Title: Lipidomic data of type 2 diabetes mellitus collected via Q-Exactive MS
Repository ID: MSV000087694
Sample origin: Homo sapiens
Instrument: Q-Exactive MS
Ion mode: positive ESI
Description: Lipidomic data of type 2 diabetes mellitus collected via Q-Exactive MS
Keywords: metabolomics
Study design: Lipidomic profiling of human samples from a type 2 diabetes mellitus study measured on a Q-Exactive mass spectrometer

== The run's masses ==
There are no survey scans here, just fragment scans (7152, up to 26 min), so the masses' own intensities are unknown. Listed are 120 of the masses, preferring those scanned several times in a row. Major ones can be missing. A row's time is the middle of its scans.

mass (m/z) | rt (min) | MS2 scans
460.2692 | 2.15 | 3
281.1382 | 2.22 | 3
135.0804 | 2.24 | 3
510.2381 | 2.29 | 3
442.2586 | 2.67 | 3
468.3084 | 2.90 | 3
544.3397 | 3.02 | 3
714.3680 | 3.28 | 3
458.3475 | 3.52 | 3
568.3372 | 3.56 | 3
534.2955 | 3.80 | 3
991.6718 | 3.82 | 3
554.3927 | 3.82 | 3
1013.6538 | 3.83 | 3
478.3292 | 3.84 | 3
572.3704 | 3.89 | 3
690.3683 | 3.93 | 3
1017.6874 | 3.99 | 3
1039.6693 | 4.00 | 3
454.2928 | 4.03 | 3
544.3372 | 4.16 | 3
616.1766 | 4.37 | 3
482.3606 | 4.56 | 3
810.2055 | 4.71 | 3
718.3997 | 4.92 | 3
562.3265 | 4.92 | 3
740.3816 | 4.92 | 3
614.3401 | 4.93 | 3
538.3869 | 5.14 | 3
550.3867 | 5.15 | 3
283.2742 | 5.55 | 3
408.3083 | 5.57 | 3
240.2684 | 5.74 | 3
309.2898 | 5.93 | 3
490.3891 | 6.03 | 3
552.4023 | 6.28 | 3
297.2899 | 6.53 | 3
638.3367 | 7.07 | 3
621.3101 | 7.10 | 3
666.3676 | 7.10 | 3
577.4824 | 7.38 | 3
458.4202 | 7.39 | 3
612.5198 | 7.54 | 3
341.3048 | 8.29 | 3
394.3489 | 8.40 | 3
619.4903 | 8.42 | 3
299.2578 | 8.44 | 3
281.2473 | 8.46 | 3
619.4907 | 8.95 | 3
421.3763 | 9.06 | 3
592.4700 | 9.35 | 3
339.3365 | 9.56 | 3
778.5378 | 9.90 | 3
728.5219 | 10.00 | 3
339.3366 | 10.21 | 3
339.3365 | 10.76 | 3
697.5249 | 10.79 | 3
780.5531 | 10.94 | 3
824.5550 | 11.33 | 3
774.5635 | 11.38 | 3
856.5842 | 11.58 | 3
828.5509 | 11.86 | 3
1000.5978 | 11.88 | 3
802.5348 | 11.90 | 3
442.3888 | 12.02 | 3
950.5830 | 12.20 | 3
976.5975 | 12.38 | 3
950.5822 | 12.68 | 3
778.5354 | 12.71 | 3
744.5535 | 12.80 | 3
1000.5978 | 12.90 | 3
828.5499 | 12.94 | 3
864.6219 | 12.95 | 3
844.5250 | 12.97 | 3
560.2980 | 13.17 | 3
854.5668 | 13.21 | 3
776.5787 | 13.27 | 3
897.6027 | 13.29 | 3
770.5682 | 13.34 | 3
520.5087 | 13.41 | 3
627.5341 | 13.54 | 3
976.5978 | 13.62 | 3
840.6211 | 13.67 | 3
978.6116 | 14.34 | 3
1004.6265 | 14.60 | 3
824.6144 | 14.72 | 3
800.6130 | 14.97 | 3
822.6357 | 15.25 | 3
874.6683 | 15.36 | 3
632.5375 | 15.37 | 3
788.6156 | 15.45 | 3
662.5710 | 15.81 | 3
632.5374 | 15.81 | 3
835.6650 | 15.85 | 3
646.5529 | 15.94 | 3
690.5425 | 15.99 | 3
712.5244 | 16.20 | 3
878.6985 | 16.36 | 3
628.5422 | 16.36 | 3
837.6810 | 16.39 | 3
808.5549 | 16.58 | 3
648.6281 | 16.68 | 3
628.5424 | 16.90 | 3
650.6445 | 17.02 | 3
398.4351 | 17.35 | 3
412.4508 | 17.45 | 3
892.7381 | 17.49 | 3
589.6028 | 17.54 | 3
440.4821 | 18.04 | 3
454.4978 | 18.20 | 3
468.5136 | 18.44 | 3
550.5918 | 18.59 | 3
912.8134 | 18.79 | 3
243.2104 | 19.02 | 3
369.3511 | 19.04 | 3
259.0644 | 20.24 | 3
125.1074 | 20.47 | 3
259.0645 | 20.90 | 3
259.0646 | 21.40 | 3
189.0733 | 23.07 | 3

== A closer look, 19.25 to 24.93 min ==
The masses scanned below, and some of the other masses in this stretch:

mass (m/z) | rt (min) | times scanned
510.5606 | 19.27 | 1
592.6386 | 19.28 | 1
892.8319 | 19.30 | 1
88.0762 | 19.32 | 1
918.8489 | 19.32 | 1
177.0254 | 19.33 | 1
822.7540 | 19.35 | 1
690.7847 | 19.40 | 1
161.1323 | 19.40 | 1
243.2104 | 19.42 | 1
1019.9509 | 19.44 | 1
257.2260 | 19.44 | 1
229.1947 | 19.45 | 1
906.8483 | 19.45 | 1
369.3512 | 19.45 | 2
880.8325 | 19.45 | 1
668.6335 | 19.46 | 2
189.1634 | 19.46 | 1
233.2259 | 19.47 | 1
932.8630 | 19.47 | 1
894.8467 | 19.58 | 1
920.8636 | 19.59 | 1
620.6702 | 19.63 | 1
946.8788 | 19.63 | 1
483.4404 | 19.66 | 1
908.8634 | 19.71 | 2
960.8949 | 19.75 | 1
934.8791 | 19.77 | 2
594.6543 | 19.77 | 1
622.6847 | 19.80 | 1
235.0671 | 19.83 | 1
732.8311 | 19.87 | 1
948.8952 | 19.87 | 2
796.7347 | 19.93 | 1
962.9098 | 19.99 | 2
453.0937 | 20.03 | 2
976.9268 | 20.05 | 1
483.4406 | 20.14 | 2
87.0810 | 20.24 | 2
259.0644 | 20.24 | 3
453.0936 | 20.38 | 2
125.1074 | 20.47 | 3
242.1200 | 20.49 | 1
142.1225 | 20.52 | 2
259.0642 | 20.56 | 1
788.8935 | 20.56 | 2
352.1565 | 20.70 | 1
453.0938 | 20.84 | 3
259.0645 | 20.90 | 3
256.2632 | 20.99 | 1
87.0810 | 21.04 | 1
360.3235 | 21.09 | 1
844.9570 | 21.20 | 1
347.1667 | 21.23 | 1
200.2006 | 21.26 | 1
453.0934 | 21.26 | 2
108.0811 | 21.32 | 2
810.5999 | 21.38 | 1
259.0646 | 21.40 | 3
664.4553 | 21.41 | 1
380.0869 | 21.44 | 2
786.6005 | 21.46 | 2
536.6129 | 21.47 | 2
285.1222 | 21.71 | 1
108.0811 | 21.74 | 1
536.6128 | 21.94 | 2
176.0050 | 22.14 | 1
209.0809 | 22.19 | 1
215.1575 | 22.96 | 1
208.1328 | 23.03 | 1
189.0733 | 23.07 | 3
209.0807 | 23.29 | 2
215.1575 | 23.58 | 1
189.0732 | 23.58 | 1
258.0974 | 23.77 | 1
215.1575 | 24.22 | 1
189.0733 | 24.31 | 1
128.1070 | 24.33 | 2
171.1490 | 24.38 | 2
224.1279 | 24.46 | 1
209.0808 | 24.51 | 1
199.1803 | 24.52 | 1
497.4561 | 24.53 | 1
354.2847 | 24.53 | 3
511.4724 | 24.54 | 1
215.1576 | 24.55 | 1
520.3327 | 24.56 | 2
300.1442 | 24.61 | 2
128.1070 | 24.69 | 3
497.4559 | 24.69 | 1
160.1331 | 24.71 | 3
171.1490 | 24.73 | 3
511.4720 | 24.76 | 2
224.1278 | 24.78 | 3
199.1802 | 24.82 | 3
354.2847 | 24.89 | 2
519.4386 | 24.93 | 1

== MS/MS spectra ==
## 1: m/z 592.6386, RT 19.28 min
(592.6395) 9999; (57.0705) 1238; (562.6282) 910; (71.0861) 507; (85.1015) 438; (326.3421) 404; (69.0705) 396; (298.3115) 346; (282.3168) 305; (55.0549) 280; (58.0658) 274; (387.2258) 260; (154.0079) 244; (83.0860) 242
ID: Tentative composition C40H82NO+. (p = 0.74).
Peak assignments: m/z 55.0549 C4H7+; m/z 57.0705 C4H9+; m/z 58.0658 C3H8N+; m/z 69.0705 C5H9+; m/z 71.0861 C5H11+; m/z 83.0860 C6H11+; m/z 85.1015 C6H13+; m/z 282.3168 C19H40N+; m/z 298.3115 C19H40NO+; m/z 326.3421 C21H44NO+; m/z 562.6282 C39H80N+ (CH2O lost); m/z 592.6395 C40H82NO+ (precursor)

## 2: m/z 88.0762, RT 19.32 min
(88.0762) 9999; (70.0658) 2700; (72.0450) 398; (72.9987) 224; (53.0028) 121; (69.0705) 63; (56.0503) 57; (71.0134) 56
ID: The ion is C4H10NO+. (p = 0.92).
Structure candidates, most likely first: Diethanolamine, OCCNCCO as [M+H-H2O]+ 28%; 1,2-dimethylaziridin-2-ol, CN1CC1(C)O as [M+H]+ 5%; 2-(1-Aziridinyl)ethanol, OCCN1CC1 as [M+H]+ 4%; something else 63%
Peak assignments: m/z 70.0658 C4H8N+ (H2O lost); m/z 72.0450 C3H6NO+ (CH4 lost); m/z 88.0762 C4H10NO+ (precursor)

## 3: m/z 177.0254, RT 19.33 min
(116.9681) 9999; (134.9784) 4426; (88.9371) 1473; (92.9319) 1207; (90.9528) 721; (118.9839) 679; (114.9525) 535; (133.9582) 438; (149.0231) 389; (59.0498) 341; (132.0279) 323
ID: Reads as inorganic or metal-containing ion. (p = 0.80)

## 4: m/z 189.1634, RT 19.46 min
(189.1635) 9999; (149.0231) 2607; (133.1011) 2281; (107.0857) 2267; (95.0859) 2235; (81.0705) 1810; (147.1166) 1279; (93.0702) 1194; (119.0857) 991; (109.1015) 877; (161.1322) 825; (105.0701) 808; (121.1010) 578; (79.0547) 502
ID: The ion is C14H21+. (p = 1.00).
Peak assignments: m/z 79.0547 C6H7+; m/z 81.0705 C6H9+; m/z 93.0702 C7H9+ (C7H12 lost); m/z 95.0859 C7H11+ (C7H10 lost); m/z 105.0701 C8H9+ (C6H12 lost); m/z 107.0857 C8H11+ (C6H10 lost); m/z 109.1015 C8H13+ (C6H8 lost); m/z 119.0857 C9H11+ (C5H10 lost); m/z 121.1010 C9H13+ (C5H8 lost); m/z 133.1011 C10H13+ (C4H8 lost); m/z 147.1166 C11H15+ (C3H6 lost); m/z 161.1322 C12H17+ (C2H4 lost); m/z 189.1635 C14H21+ (precursor)

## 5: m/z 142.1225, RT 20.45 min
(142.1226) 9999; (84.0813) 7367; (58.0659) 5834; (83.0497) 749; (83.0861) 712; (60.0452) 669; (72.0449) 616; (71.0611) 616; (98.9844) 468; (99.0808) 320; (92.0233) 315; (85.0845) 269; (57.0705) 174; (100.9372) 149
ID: C8H16NO+; most likely C8H15NO as [M+H]+. No structure assigned. (p = 0.71).
Peak assignments: m/z 58.0659 C3H8N+ (C5H8O lost); m/z 60.0452 C2H6NO+ (C6H10 lost); m/z 72.0449 C3H6NO+ (C5H10 lost); m/z 83.0497 C5H7O+ (C3H9N lost); m/z 83.0861 C6H11+ (C2H5NO lost); m/z 84.0813 C5H10N+ (C3H6O lost); m/z 99.0808 C6H11O+ (C2H5N lost); m/z 142.1226 C8H16NO+ (precursor)

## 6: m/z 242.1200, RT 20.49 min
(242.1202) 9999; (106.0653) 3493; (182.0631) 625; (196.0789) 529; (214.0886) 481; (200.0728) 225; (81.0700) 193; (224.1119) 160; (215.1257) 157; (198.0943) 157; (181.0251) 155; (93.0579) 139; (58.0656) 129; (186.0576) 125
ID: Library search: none. Ranked ion formulas (unconfirmed): C12H20NO2S+, score 0.14. Neutral losses: C2H4 to 214.0886, C2H6O to 196.0789. By mass alone: 106.0653 C7H8N+, 81.0700 C6H9+.

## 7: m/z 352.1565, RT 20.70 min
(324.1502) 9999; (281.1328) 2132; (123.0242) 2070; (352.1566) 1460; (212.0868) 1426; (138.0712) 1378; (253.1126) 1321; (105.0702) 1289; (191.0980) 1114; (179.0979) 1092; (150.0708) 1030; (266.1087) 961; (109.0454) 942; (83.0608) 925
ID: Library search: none. No confident formula. By mass alone: 105.0702 C8H9+, 83.0608 C4H7N2+.

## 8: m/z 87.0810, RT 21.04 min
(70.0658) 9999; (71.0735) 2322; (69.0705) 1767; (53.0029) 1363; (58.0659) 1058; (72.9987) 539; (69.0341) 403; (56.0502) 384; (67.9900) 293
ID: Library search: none. No confident formula. Neutral losses: H2O to 69.0705. By mass alone: 69.0705 C5H9+.

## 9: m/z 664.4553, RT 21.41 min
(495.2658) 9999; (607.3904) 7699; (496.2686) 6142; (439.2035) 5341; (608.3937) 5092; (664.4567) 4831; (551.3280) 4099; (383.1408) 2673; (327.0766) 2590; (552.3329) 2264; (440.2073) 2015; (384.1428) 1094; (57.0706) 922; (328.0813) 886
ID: Tentatively Tris(2,4-di-tert-butylphenyl)phosphate, CC(C)(C)c1ccc(OP(=O)(Oc2ccc(C(C)(C)C)cc2C(C)(C)C)Oc2ccc(C(C)(C)C)cc2C(C)(C)C)c(C(C)(C)C)c1 or a related isomer (C42H63O4P, [M+H]+). The selected precursor is its M+1 isotope peak. (p = 0.54)

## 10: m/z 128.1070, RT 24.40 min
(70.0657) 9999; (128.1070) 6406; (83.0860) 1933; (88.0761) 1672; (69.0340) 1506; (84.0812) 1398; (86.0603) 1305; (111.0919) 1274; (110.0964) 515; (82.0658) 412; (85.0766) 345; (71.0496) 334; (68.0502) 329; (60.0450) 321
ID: The ion is C7H14NO+. (p = 0.99).
Peak assignments: m/z 69.0340 C4H5O+ (C3H9N lost); m/z 70.0657 C4H8N+ (C3H6O lost); m/z 82.0658 C5H8N+ (C2H6O lost); m/z 83.0860 C6H11+ (CH3NO lost); m/z 84.0812 C5H10N+ (C2H4O lost); m/z 86.0603 C4H8NO+ (C3H6 lost); m/z 88.0761 C4H10NO+ (C3H4 lost); m/z 110.0964 C7H12N+ (H2O lost); m/z 128.1070 C7H14NO+ (precursor)

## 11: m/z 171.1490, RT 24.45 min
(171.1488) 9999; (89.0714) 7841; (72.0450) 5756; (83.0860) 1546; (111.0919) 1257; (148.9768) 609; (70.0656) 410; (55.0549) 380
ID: C9H19N2O+; most likely C9H18N2O as [M+H]+. No structure assigned. (p = 0.92).
Structure candidates for C9H18N2O [M+H]+, most likely first: 3-Cyclohexyl-1,1-dimethylurea, CN(C)C(=O)NC1CCCCC1 28%; something else 72%
Peak assignments: m/z 55.0549 C4H7+; m/z 70.0656 C4H8N+; m/z 72.0450 C3H6NO+ (C6H13N lost); m/z 83.0860 C6H11+ (C3H8N2O lost); m/z 89.0714 C3H9N2O+ (C6H10 lost); m/z 111.0919 C6H11N2+ (C3H8O lost); m/z 171.1488 C9H19N2O+ (precursor)

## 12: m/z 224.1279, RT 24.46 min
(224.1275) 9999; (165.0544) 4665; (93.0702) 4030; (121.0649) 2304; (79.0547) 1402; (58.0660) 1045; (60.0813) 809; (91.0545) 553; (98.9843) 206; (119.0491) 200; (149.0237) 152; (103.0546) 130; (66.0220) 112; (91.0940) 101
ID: The ion is C12H18NO3+. (p = 1.00).
Structure candidates for C12H18NO3 [M]+, most likely first: tyrosine betaine, C[N+](C)(C)C(Cc1ccc(O)cc1)C(=O)O 10%; C[N+](C)(C)CC(OC(=O)O)c1ccccc1 (in silico) 5%; something else 85%
Peak assignments: m/z 58.0660 C3H8N+; m/z 60.0813 C3H10N+; m/z 79.0547 C6H7+; m/z 91.0545 C7H7+; m/z 93.0702 C7H9+; m/z 119.0491 C8H7O+; m/z 121.0649 C8H9O+; m/z 165.0544 C9H9O3+ (C3H9N lost); m/z 224.1275 C12H18NO3+ (precursor)

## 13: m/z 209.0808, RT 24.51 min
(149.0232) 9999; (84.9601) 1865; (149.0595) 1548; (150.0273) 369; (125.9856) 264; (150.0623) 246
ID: C11H13O4+; most likely C11H12O4 as [M+H]+. No structure assigned. (p = 0.99).
Structure candidates for C11H12O4 [M+H]+, most likely first: 2-propoxycarbonylbenzoic acid, CCCOC(=O)c1ccccc1C(=O)O 14%; something else 86%
Peak assignments: m/z 149.0232 C8H5O3+ (C3H8O lost); m/z 149.0595 C9H9O2+ (C2H4O2 lost)

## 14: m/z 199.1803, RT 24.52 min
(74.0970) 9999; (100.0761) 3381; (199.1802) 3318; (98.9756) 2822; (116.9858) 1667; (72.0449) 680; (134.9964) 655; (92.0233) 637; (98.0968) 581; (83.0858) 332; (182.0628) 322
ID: C11H23N2O+; most likely C11H22N2O as [M+H]+. No structure assigned. (p = 0.97).
Structure candidates for C11H22N2O [M+H]+, most likely first: 3-cyclohexyl-1,1-diethylurea, CCN(CC)C(=O)NC1CCCCC1 14%; something else 86%
Peak assignments: m/z 72.0449 C3H6NO+; m/z 74.0970 C4H12N+; m/z 98.0968 C6H12N+; m/z 100.0761 C5H10NO+ (C6H13N lost); m/z 199.1802 C11H23N2O+ (precursor)

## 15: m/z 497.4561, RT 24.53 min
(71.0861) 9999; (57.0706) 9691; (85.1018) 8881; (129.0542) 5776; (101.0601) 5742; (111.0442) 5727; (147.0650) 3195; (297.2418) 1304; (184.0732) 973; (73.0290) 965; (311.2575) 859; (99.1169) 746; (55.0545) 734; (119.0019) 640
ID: The ion is C31H61O4+. (p = 0.99). Class: Fatty Acyls.
Peak assignments: m/z 55.0545 C4H7+; m/z 57.0706 C4H9+; m/z 71.0861 C5H11+; m/z 73.0290 C3H5O2+; m/z 85.1018 C6H13+; m/z 99.1169 C7H15+; m/z 101.0601 C5H9O2+; m/z 111.0442 C6H7O2+; m/z 129.0542 C6H9O3+; m/z 147.0650 C6H11O4+

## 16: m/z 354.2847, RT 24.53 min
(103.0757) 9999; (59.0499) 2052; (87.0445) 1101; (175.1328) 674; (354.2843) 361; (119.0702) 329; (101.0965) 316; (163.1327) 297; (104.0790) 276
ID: C17H40NO6+; most likely C17H36O6 as [M+NH4]+. No structure assigned. (p = 0.95). Class: Organooxygen compounds.
Structure candidates for C17H36O6 [M+NH4]+, most likely first: CCCCOCCOCCOCOCCOCCOCCCC 25%; something else 75%
Peak assignments: m/z 59.0499 C3H7O+; m/z 87.0445 C4H7O2+; m/z 103.0757 C5H11O2+; m/z 175.1328 C9H19O3+; m/z 354.2843 C17H40NO6+ (precursor)

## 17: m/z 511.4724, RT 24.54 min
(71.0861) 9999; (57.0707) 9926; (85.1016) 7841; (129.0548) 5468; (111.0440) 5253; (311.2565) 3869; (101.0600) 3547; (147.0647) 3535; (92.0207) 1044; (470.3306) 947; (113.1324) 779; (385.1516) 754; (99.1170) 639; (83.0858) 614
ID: The ion is C32H63O4+. (p = 0.99). Class: Fatty Acyls.
Peak assignments: m/z 57.0707 C4H9+; m/z 71.0861 C5H11+; m/z 83.0858 C6H11+; m/z 85.1016 C6H13+; m/z 99.1170 C7H15+; m/z 101.0600 C5H9O2+; m/z 111.0440 C6H7O2+; m/z 113.1324 C8H17+; m/z 129.0548 C6H9O3+; m/z 147.0647 C6H11O4+

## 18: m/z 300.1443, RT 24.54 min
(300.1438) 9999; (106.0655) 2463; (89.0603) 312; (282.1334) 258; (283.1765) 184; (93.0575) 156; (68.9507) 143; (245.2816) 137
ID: Level 4: C14H21NO6 | [M+H]+.
Peak assignments: m/z 89.0603 C4H9O2+; m/z 106.0655 C7H8N+; m/z 282.1334 C14H20NO5+ (H2O lost); m/z 300.1438 C14H22NO6+ (precursor)

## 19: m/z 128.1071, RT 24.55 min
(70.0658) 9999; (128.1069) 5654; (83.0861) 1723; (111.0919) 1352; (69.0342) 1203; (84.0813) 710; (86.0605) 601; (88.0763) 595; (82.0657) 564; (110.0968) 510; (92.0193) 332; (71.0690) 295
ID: The ion is C7H14NO+. (p = 0.99).
Peak assignments: m/z 69.0342 C4H5O+ (C3H9N lost); m/z 70.0658 C4H8N+ (C3H6O lost); m/z 82.0657 C5H8N+ (C2H6O lost); m/z 83.0861 C6H11+ (CH3NO lost); m/z 84.0813 C5H10N+ (C2H4O lost); m/z 86.0605 C4H8NO+ (C3H6 lost); m/z 88.0763 C4H10NO+ (C3H4 lost); m/z 110.0968 C7H12N+ (H2O lost); m/z 128.1069 C7H14NO+ (precursor)

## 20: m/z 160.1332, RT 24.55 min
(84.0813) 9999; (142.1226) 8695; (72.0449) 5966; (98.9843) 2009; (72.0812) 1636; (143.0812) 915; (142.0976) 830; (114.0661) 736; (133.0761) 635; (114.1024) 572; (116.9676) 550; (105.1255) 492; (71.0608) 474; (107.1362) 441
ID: The ion is C8H18NO2+. (p = 1.00).
Peak assignments: m/z 72.0449 C3H6NO+ (C5H12O lost); m/z 72.0812 C4H10N+ (C4H8O2 lost); m/z 84.0813 C5H10N+ (C3H8O2 lost); m/z 142.1226 C8H16NO+ (H2O lost)

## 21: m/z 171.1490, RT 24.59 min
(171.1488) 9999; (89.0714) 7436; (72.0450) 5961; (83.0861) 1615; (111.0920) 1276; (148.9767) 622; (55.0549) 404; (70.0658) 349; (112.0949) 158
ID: C9H19N2O+; most likely C9H18N2O as [M+H]+. No structure assigned. (p = 0.92).
Structure candidates for C9H18N2O [M+H]+, most likely first: 3-Cyclohexyl-1,1-dimethylurea, CN(C)C(=O)NC1CCCCC1 28%; something else 72%
Peak assignments: m/z 55.0549 C4H7+; m/z 70.0658 C4H8N+; m/z 72.0450 C3H6NO+ (C6H13N lost); m/z 83.0861 C6H11+ (C3H8N2O lost); m/z 89.0714 C3H9N2O+ (C6H10 lost); m/z 111.0920 C6H11N2+ (C3H8O lost); m/z 171.1488 C9H19N2O+ (precursor)

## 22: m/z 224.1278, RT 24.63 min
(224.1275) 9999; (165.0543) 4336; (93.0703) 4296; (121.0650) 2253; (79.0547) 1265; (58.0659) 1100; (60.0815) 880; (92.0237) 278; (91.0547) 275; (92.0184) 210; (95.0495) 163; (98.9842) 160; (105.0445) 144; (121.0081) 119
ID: The ion is C12H18NO3+. (p = 1.00).
Structure candidates for C12H18NO3 [M]+, most likely first: tyrosine betaine, C[N+](C)(C)C(Cc1ccc(O)cc1)C(=O)O 10%; C[N+](C)(C)CC(OC(=O)O)c1ccccc1 (in silico) 5%; something else 85%
Peak assignments: m/z 58.0659 C3H8N+; m/z 60.0815 C3H10N+; m/z 79.0547 C6H7+; m/z 91.0547 C7H7+; m/z 93.0703 C7H9+; m/z 121.0650 C8H9O+; m/z 165.0543 C9H9O3+ (C3H9N lost); m/z 224.1275 C12H18NO3+ (precursor)

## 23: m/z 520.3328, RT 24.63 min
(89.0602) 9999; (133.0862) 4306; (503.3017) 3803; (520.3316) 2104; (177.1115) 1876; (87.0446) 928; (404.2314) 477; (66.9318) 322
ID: undecaethylene glycol, C22H46O12, [M+NH4]+, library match (level 2). SMILES OCCOCCOCCOCCOCCOCCOCCOCCOCCOCCOCCO. (Organooxygen compounds).
Peak assignments: m/z 87.0446 C4H7O2+; m/z 89.0602 C4H9O2+ from *CCOCCO; m/z 133.0862 C6H13O3+ from *CCOCCOCCO; m/z 520.3316 C22H50NO12+ (precursor)

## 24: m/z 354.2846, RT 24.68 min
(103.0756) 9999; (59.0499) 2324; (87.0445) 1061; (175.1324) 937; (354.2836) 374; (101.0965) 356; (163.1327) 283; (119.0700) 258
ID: C17H40NO6+; most likely C17H36O6 as [M+NH4]+. No structure assigned. (p = 0.95). Class: Organooxygen compounds.
Structure candidates for C17H36O6 [M+NH4]+, most likely first: CCCCOCCOCCOCOCCOCCOCCCC 25%; something else 75%
Peak assignments: m/z 59.0499 C3H7O+; m/z 87.0445 C4H7O2+; m/z 103.0756 C5H11O2+; m/z 175.1324 C9H19O3+; m/z 354.2836 C17H40NO6+ (precursor)

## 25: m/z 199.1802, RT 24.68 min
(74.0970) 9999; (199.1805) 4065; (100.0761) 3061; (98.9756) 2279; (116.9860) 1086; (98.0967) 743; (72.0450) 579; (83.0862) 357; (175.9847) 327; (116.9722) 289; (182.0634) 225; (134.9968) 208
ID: C11H23N2O+; most likely C11H22N2O as [M+H]+. No structure assigned. (p = 0.96).
Structure candidates for C11H22N2O [M+H]+, most likely first: 3-cyclohexyl-1,1-diethylurea, CCN(CC)C(=O)NC1CCCCC1 13%; something else 87%
Peak assignments: m/z 72.0450 C3H6NO+; m/z 74.0970 C4H12N+; m/z 98.0967 C6H12N+; m/z 100.0761 C5H10NO+ (C6H13N lost); m/z 199.1805 C11H23N2O+ (precursor)

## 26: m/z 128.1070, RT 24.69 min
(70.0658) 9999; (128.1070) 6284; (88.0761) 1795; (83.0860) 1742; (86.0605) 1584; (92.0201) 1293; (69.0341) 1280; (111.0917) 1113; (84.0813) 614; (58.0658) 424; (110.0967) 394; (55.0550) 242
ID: The ion is C7H14NO+. (p = 0.99).
Peak assignments: m/z 58.0658 C3H8N+ (C4H6O lost); m/z 69.0341 C4H5O+ (C3H9N lost); m/z 70.0658 C4H8N+ (C3H6O lost); m/z 83.0860 C6H11+ (CH3NO lost); m/z 84.0813 C5H10N+ (C2H4O lost); m/z 86.0605 C4H8NO+ (C3H6 lost); m/z 88.0761 C4H10NO+ (C3H4 lost); m/z 128.1070 C7H14NO+ (precursor)

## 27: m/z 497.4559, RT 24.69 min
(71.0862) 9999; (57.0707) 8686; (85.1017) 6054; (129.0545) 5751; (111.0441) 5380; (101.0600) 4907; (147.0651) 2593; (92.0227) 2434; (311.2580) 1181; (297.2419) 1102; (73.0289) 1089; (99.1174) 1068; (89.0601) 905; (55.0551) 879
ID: The ion is C31H61O4+. (p = 0.99). Class: Fatty Acyls.
Peak assignments: m/z 55.0551 C4H7+; m/z 57.0707 C4H9+; m/z 71.0862 C5H11+; m/z 73.0289 C3H5O2+; m/z 85.1017 C6H13+; m/z 99.1174 C7H15+; m/z 101.0600 C5H9O2+; m/z 111.0441 C6H7O2+; m/z 129.0545 C6H9O3+; m/z 147.0651 C6H11O4+; m/z 311.2580 C19H35O3+

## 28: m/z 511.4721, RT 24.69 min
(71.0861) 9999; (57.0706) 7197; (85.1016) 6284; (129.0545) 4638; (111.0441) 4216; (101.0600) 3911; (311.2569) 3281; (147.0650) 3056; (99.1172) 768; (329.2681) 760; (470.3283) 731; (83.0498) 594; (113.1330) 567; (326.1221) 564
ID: The ion is C32H63O4+. (p = 0.99). Class: Fatty Acyls.
Peak assignments: m/z 57.0706 C4H9+; m/z 71.0861 C5H11+; m/z 83.0498 C5H7O+; m/z 85.1016 C6H13+; m/z 99.1172 C7H15+; m/z 101.0600 C5H9O2+; m/z 111.0441 C6H7O2+; m/z 113.1330 C8H17+; m/z 129.0545 C6H9O3+; m/z 147.0650 C6H11O4+

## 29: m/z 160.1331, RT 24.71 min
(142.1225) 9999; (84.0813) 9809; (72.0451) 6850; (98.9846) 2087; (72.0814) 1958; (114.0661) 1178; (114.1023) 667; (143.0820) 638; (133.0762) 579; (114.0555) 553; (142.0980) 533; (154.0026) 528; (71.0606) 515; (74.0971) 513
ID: The ion is C8H18NO2+. (p = 1.00).
Peak assignments: m/z 72.0451 C3H6NO+ (C5H12O lost); m/z 72.0814 C4H10N+ (C4H8O2 lost); m/z 74.0971 C4H12N+ (C4H6O2 lost); m/z 84.0813 C5H10N+ (C3H8O2 lost); m/z 142.1225 C8H16NO+ (H2O lost)

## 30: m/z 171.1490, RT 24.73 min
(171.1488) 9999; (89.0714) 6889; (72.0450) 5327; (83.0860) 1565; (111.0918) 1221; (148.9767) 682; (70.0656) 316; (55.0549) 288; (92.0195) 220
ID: C9H19N2O+; most likely C9H18N2O as [M+H]+. No structure assigned. (p = 0.92).
Structure candidates for C9H18N2O [M+H]+, most likely first: 3-Cyclohexyl-1,1-dimethylurea, CN(C)C(=O)NC1CCCCC1 28%; something else 72%
Peak assignments: m/z 55.0549 C4H7+; m/z 70.0656 C4H8N+; m/z 72.0450 C3H6NO+ (C6H13N lost); m/z 83.0860 C6H11+ (C3H8N2O lost); m/z 89.0714 C3H9N2O+ (C6H10 lost); m/z 111.0918 C6H11N2+ (C3H8O lost); m/z 171.1488 C9H19N2O+ (precursor)

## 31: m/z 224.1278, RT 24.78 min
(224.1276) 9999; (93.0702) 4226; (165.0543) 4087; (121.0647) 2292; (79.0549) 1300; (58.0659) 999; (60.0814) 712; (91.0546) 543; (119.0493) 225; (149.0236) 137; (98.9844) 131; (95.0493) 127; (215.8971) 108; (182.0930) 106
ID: The ion is C12H18NO3+. (p = 1.00).
Structure candidates for C12H18NO3 [M]+, most likely first: tyrosine betaine, C[N+](C)(C)C(Cc1ccc(O)cc1)C(=O)O 10%; C[N+](C)(C)CC(OC(=O)O)c1ccccc1 (in silico) 5%; something else 85%
Peak assignments: m/z 58.0659 C3H8N+; m/z 60.0814 C3H10N+; m/z 79.0549 C6H7+; m/z 91.0546 C7H7+; m/z 93.0702 C7H9+; m/z 119.0493 C8H7O+; m/z 121.0647 C8H9O+; m/z 165.0543 C9H9O3+ (C3H9N lost); m/z 224.1276 C12H18NO3+ (precursor)

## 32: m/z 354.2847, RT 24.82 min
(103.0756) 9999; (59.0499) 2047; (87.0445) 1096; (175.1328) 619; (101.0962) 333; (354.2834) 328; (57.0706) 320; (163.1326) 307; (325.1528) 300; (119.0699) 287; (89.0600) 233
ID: C17H40NO6+; most likely C17H36O6 as [M+NH4]+. No structure assigned. (p = 0.95). Class: Organooxygen compounds.
Structure candidates for C17H36O6 [M+NH4]+, most likely first: CCCCOCCOCCOCOCCOCCOCCCC 25%; something else 75%
Peak assignments: m/z 59.0499 C3H7O+; m/z 87.0445 C4H7O2+; m/z 103.0756 C5H11O2+; m/z 175.1328 C9H19O3+; m/z 354.2834 C17H40NO6+ (precursor)

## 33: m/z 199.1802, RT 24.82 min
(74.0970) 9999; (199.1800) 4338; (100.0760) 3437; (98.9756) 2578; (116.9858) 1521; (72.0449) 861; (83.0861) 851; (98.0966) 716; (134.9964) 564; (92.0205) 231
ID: C11H23N2O+; most likely C11H22N2O as [M+H]+. No structure assigned. (p = 0.97).
Structure candidates for C11H22N2O [M+H]+, most likely first: 3-cyclohexyl-1,1-diethylurea, CCN(CC)C(=O)NC1CCCCC1 14%; something else 86%
Peak assignments: m/z 72.0449 C3H6NO+; m/z 74.0970 C4H12N+; m/z 83.0861 C6H11+; m/z 98.0966 C6H12N+; m/z 100.0760 C5H10NO+ (C6H13N lost); m/z 199.1800 C11H23N2O+ (precursor)

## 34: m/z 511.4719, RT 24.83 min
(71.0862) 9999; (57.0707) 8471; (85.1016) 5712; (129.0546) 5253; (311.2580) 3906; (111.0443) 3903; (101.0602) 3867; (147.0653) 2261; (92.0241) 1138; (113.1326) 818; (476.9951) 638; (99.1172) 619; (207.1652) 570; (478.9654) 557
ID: The ion is C32H63O4+. (p = 0.99). Class: Fatty Acyls.
Peak assignments: m/z 57.0707 C4H9+; m/z 71.0862 C5H11+; m/z 85.1016 C6H13+; m/z 99.1172 C7H15+; m/z 101.0602 C5H9O2+; m/z 111.0443 C6H7O2+; m/z 113.1326 C8H17+; m/z 129.0546 C6H9O3+; m/z 147.0653 C6H11O4+; m/z 311.2580 C19H35O3+

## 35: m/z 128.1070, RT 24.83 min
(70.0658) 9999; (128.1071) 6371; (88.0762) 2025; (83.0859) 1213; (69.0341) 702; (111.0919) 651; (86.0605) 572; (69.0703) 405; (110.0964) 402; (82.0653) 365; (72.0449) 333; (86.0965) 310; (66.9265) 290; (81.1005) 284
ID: The ion is C7H14NO+. (p = 0.99).
Peak assignments: m/z 69.0341 C4H5O+ (C3H9N lost); m/z 69.0703 C5H9+ (C2H5NO lost); m/z 70.0658 C4H8N+ (C3H6O lost); m/z 83.0859 C6H11+ (CH3NO lost); m/z 86.0605 C4H8NO+ (C3H6 lost); m/z 88.0762 C4H10NO+ (C3H4 lost); m/z 110.0964 C7H12N+ (H2O lost); m/z 128.1071 C7H14NO+ (precursor)

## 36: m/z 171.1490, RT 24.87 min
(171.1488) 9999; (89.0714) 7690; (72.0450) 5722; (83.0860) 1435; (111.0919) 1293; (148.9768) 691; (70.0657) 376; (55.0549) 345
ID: C9H19N2O+; most likely C9H18N2O as [M+H]+. No structure assigned. (p = 0.92).
Structure candidates for C9H18N2O [M+H]+, most likely first: 3-Cyclohexyl-1,1-dimethylurea, CN(C)C(=O)NC1CCCCC1 28%; something else 72%
Peak assignments: m/z 55.0549 C4H7+; m/z 70.0657 C4H8N+; m/z 72.0450 C3H6NO+ (C6H13N lost); m/z 83.0860 C6H11+ (C3H8N2O lost); m/z 89.0714 C3H9N2O+ (C6H10 lost); m/z 111.0919 C6H11N2+ (C3H8O lost); m/z 171.1488 C9H19N2O+ (precursor)

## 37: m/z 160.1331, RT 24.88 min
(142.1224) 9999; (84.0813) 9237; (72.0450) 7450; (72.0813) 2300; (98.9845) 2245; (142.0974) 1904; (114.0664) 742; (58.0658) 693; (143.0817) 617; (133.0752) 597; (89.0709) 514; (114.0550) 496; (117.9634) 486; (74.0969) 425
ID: The ion is C8H18NO2+. (p = 1.00).
Peak assignments: m/z 58.0658 C3H8N+; m/z 72.0450 C3H6NO+ (C5H12O lost); m/z 72.0813 C4H10N+ (C4H8O2 lost); m/z 74.0969 C4H12N+ (C4H6O2 lost); m/z 84.0813 C5H10N+ (C3H8O2 lost); m/z 142.1224 C8H16NO+ (H2O lost)

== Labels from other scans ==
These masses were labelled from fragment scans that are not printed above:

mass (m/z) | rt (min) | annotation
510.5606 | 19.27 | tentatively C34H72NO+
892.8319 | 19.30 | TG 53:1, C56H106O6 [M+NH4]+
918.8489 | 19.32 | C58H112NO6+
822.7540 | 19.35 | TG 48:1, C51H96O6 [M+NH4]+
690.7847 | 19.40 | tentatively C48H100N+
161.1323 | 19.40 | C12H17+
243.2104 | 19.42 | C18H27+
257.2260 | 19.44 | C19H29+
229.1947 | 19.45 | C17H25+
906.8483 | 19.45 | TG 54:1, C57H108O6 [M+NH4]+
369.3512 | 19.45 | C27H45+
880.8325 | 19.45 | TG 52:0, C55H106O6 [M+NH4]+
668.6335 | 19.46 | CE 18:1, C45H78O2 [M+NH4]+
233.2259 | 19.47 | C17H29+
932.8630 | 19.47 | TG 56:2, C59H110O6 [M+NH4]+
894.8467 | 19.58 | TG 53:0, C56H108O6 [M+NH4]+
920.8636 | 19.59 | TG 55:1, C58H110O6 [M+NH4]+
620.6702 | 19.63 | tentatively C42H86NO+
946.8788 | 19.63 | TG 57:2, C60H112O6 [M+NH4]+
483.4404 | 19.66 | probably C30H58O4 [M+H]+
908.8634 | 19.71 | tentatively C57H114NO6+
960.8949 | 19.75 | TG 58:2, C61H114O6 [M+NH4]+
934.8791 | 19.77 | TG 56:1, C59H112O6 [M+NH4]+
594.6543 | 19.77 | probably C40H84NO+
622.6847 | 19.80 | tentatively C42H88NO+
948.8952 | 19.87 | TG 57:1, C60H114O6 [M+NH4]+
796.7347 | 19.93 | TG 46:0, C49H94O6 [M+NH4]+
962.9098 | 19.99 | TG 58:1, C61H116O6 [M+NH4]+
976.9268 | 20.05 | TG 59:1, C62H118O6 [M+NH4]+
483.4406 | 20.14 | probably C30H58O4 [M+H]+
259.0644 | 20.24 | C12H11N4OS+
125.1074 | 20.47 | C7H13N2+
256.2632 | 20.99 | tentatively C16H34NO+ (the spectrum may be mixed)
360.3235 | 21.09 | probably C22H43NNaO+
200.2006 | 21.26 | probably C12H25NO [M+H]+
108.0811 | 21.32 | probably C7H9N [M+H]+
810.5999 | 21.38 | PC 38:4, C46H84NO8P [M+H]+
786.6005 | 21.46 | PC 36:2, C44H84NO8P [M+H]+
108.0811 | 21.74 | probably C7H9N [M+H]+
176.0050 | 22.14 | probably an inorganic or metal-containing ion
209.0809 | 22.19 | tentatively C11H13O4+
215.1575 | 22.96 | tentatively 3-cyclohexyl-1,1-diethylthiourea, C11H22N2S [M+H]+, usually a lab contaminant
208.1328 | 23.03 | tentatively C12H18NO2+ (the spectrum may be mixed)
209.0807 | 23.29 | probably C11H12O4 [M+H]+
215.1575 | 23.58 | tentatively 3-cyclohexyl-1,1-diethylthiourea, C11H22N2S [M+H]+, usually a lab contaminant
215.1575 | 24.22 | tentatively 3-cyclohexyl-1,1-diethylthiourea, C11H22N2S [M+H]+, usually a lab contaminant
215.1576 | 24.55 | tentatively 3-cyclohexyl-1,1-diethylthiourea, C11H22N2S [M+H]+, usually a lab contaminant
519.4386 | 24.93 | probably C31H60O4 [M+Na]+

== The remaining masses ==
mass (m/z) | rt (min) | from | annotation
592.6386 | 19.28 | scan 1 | tentatively C40H82NO+
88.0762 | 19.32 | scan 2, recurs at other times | C4H10NO+ (perhaps background, or a peak's tail)
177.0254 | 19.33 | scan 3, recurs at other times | probably an inorganic or metal-containing ion (perhaps background, or a peak's tail)
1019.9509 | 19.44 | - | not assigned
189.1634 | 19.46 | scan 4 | C14H21+
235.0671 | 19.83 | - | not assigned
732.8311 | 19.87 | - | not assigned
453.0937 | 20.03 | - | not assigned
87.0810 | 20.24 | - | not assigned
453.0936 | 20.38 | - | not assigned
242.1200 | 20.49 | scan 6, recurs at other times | not assigned (perhaps background, or a peak's tail)
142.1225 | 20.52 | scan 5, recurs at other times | probably C8H15NO [M+H]+ (perhaps background, or a peak's tail)
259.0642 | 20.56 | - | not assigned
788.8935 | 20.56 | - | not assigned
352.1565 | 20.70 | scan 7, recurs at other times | not assigned (perhaps background, or a peak's tail)
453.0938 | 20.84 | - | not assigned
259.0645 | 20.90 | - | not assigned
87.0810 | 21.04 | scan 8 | not assigned
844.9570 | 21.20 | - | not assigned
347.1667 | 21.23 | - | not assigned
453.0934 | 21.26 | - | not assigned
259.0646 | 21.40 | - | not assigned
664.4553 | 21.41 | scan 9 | perhaps an isotope peak of C42H64O4P+
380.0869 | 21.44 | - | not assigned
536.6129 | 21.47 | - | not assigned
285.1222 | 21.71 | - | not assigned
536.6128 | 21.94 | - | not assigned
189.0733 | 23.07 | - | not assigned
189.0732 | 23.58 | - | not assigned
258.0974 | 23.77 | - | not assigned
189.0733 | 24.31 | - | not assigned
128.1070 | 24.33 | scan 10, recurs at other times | C7H14NO+ (perhaps background, or a peak's tail)
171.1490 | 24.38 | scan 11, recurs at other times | probably C9H18N2O [M+H]+ (perhaps background, or a peak's tail)
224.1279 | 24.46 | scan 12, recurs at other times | C12H18NO3+ (perhaps background, or a peak's tail)
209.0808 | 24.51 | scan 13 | probably C11H12O4 [M+H]+
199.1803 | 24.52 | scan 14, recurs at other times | probably C11H22N2O [M+H]+ (perhaps background, or a peak's tail)
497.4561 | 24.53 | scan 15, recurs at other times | C31H61O4+ (perhaps background, or a peak's tail)
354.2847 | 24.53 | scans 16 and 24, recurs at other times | probably C17H36O6 [M+NH4]+ (perhaps background, or a peak's tail)
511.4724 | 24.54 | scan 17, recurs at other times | C32H63O4+ (perhaps background, or a peak's tail)
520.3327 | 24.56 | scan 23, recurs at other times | putatively undecaethylene glycol, C22H46O12 [M+NH4]+, usually a lab contaminant (perhaps background, or a peak's tail)
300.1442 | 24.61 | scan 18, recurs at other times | probably C14H21NO6 [M+H]+ (perhaps background, or a peak's tail)
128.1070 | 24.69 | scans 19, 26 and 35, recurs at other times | C7H14NO+ (perhaps background, or a peak's tail)
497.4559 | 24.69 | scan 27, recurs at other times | C31H61O4+ (perhaps background, or a peak's tail)
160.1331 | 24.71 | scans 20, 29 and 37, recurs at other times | C8H18NO2+ (perhaps background, or a peak's tail)
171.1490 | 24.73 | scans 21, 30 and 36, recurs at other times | probably C9H18N2O [M+H]+ (perhaps background, or a peak's tail)
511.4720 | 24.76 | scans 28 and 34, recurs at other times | C32H63O4+ (perhaps background, or a peak's tail)
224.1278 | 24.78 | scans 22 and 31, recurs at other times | C12H18NO3+ (perhaps background, or a peak's tail)
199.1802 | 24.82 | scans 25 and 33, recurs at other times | probably C11H22N2O [M+H]+ (perhaps background, or a peak's tail)
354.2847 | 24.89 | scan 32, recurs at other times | probably C17H36O6 [M+NH4]+ (perhaps background, or a peak's tail)